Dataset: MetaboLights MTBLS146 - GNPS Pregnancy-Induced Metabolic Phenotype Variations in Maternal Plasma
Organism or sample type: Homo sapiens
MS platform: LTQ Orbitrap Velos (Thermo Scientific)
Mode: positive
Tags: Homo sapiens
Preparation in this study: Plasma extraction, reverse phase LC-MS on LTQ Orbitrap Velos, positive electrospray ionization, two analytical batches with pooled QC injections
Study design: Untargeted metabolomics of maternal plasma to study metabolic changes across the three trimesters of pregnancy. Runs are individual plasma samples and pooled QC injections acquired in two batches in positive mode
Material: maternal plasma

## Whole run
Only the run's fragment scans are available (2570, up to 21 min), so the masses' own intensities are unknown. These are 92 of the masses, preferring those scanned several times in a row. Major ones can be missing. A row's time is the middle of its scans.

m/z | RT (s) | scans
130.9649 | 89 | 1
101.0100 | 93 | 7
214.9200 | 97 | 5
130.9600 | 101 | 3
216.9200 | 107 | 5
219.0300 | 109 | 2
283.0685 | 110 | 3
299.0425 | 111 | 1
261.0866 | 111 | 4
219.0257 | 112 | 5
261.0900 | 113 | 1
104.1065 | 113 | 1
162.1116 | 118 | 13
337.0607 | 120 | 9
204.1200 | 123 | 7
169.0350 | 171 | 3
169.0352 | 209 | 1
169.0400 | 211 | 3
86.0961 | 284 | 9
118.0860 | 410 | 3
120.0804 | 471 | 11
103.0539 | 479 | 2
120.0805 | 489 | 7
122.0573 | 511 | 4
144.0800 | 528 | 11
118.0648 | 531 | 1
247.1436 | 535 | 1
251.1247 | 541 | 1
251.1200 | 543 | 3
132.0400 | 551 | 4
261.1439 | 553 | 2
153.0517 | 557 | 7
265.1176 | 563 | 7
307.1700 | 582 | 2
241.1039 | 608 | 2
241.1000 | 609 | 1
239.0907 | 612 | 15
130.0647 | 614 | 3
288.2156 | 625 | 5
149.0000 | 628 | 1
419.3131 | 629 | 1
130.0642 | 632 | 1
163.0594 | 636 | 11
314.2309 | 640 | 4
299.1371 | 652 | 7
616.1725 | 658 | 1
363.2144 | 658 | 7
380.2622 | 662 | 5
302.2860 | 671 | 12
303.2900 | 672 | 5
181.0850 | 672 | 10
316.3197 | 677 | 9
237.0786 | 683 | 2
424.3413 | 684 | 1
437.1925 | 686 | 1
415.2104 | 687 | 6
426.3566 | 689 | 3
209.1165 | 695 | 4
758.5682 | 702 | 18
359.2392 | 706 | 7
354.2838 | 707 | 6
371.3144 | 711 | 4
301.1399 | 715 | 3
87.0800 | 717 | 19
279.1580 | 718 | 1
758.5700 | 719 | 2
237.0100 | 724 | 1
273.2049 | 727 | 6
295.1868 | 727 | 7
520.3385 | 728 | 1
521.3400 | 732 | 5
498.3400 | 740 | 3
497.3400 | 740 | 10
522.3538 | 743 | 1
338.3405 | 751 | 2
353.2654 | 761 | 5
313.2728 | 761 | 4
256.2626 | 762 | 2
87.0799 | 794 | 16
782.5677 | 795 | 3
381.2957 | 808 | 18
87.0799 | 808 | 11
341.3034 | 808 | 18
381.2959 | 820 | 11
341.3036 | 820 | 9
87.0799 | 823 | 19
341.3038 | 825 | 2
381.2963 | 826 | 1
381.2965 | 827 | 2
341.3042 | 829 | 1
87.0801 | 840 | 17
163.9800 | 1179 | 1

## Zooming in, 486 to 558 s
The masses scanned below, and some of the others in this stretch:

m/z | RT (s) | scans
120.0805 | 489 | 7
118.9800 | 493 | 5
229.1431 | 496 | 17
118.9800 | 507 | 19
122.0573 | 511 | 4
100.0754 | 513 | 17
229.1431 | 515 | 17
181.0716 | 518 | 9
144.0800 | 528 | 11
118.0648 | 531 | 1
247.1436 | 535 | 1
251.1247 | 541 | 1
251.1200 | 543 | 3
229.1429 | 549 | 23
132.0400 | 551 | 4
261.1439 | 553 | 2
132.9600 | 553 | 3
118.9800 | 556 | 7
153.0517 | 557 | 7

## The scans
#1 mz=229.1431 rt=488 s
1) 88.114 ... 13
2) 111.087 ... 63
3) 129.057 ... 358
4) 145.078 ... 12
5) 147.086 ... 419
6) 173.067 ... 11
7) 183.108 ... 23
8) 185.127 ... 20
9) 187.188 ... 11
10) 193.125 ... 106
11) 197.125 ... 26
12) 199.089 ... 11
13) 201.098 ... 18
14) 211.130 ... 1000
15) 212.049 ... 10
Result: Tentative composition C12H21O4+. A better scan would help confirm this.

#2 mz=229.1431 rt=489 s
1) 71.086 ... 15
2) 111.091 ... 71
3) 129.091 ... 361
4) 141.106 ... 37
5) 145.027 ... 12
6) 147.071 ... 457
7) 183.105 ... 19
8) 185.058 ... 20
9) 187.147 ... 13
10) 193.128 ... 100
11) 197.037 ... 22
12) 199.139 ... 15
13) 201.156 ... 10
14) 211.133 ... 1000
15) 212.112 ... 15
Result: Tentative composition C12H21O4+. A better scan would help confirm this.
Peaks:
211.133: C12H19O3+ (H2O lost)
129.091: C7H13O2+

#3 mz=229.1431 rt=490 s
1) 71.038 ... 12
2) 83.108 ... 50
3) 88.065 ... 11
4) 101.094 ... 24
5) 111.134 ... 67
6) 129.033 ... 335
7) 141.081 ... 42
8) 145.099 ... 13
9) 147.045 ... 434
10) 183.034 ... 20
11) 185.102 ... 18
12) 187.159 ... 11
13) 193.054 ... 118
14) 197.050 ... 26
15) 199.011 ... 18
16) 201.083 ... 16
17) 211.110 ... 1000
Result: Tentative composition C12H21O4+. A better scan would help confirm this. Some main peaks are unassigned, so the spectrum may be mixed.

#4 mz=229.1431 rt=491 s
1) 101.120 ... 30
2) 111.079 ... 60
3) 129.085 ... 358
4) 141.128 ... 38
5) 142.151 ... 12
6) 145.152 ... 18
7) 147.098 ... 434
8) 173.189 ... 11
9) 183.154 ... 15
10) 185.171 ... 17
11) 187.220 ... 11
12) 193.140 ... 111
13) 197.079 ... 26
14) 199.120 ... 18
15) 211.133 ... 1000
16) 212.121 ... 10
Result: Tentative composition C12H21O4+. A better scan would help confirm this.
Peaks:
211.133: C12H19O3+ (H2O lost)
111.079: C7H11O+

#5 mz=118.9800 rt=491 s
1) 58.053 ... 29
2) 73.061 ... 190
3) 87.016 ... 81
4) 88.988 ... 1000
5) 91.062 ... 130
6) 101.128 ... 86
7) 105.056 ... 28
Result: Reads as inorganic or metal-containing ion. A better scan would help confirm this.

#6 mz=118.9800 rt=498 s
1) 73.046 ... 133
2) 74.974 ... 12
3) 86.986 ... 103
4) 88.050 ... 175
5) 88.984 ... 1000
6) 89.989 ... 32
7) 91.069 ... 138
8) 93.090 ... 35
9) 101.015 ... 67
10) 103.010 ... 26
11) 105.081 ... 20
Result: Reads as inorganic or metal-containing ion. A better scan would help confirm this.

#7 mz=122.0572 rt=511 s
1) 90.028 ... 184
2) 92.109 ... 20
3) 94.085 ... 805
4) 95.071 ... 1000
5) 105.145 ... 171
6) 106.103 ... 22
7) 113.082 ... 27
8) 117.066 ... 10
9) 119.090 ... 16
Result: Tentative composition C5H9NNaO+. Another ion of the same compound would help confirm this. Some main peaks are unassigned, so the spectrum may be mixed.

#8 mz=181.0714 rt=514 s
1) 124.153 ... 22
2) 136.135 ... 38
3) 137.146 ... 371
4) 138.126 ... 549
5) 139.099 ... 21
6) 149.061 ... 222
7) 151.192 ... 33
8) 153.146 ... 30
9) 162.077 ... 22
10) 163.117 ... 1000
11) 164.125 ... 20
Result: Ion formula C7H9N4O2+; adduct and structure open. A better scan would help confirm this. Some main peaks are unassigned, so the spectrum may be mixed.

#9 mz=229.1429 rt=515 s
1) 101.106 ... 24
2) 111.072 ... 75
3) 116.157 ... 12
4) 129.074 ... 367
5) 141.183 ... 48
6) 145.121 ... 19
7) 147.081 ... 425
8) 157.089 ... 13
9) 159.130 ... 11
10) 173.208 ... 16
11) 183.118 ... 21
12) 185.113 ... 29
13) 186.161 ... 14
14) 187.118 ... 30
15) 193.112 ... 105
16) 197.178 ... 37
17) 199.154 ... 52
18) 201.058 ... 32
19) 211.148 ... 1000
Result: Tentative composition C12H21O4+. A better scan would help confirm this. Some main peaks are unassigned, so the spectrum may be mixed.

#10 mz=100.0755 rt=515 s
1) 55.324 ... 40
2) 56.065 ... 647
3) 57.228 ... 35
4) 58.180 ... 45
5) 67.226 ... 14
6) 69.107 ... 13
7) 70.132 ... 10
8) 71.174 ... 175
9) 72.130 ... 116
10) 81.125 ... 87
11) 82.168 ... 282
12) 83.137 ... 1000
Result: Tentative composition C5H10NO+. A better scan would help confirm this. Some main peaks are unassigned, so the spectrum may be mixed.

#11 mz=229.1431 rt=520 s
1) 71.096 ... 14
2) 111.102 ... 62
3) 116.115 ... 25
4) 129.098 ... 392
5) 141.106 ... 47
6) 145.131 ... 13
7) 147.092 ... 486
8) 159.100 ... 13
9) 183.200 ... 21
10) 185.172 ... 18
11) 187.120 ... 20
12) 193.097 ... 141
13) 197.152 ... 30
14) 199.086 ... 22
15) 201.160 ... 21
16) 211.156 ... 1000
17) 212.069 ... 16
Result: Tentative composition C12H21O4+. A better scan would help confirm this. Some main peaks are unassigned, so the spectrum may be mixed.

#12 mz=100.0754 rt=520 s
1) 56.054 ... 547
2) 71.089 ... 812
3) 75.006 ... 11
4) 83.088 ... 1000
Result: Tentative composition C5H10NO+. Some main peaks are unassigned, so the spectrum may be mixed.

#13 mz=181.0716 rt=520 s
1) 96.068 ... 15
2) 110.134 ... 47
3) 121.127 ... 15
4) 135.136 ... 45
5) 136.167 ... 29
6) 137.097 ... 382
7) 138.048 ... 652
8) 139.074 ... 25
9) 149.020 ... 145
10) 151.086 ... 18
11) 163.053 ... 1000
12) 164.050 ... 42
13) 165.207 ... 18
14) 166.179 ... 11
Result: Tentative composition C7H9N4O2+. A better scan would help confirm this. Some main peaks are unassigned, so the spectrum may be mixed.

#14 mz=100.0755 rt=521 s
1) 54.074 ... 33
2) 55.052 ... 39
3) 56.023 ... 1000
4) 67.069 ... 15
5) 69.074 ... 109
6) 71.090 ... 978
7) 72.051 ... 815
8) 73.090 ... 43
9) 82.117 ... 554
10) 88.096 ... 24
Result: Tentative composition C5H10NO+. Some main peaks are unassigned, so the spectrum may be mixed.

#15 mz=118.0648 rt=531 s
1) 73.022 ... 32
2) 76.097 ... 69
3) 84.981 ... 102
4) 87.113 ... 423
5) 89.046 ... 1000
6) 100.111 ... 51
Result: Tentative composition C8H8N+. A better scan would help confirm this. Some main peaks are unassigned, so the spectrum may be mixed.

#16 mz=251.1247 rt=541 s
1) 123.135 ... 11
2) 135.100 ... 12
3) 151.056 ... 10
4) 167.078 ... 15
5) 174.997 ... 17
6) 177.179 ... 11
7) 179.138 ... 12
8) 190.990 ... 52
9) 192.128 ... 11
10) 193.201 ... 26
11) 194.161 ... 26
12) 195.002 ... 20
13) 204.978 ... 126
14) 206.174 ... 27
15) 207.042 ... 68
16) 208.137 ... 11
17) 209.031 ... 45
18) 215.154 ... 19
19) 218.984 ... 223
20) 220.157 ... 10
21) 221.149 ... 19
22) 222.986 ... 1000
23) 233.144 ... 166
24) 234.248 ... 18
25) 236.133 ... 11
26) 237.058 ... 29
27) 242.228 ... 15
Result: Tentative composition C12H20NaO4+. Another ion of the same compound would help confirm this. Some main peaks are unassigned, so the spectrum may be mixed.

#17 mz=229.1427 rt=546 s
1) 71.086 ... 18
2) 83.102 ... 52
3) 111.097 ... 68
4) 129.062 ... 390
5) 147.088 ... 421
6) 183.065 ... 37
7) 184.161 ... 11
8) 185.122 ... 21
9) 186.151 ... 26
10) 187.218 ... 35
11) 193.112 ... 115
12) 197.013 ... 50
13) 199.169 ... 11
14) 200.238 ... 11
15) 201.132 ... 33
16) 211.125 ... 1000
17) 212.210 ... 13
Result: Tentative composition C12H21O4+. A better scan would help confirm this. Some main peaks are unassigned, so the spectrum may be mixed.

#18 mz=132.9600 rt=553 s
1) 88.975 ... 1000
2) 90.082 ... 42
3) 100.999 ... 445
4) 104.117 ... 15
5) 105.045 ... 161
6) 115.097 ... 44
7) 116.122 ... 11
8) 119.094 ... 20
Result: Reads as inorganic or metal-containing ion. A better scan would help confirm this.

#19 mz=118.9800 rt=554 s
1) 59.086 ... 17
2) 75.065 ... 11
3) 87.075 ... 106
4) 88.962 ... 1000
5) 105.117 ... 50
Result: Reads as inorganic or metal-containing ion. A better scan would help confirm this.

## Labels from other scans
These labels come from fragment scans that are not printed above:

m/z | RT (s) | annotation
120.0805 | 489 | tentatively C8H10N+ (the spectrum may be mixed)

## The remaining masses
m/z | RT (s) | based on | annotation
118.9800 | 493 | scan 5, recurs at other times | probably an inorganic or metal-containing ion (perhaps background, or a peak's tail)
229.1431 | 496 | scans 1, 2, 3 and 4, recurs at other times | tentatively C12H21O4+ (perhaps background, or a peak's tail)
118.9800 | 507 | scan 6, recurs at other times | probably an inorganic or metal-containing ion (perhaps background, or a peak's tail)
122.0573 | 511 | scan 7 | tentatively C5H9NNaO+ (the spectrum may be mixed)
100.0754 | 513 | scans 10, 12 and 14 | tentatively C5H10NO+ (the spectrum may be mixed)
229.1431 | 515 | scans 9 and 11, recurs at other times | tentatively C12H21O4+ (the spectrum may be mixed) (perhaps background, or a peak's tail)
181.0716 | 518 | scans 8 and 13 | probably C7H9N4O2+ (the spectrum may be mixed)
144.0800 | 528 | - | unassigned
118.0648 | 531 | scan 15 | tentatively C8H8N+ (the spectrum may be mixed)
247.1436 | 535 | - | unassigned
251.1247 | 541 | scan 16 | tentatively C12H20NaO4+ (the spectrum may be mixed)
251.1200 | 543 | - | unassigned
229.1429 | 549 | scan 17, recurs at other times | tentatively C12H21O4+ (the spectrum may be mixed) (perhaps background, or a peak's tail)
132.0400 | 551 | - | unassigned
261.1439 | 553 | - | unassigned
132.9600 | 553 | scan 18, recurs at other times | probably an inorganic or metal-containing ion (perhaps background, or a peak's tail)
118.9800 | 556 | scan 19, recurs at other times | probably an inorganic or metal-containing ion (perhaps background, or a peak's tail)
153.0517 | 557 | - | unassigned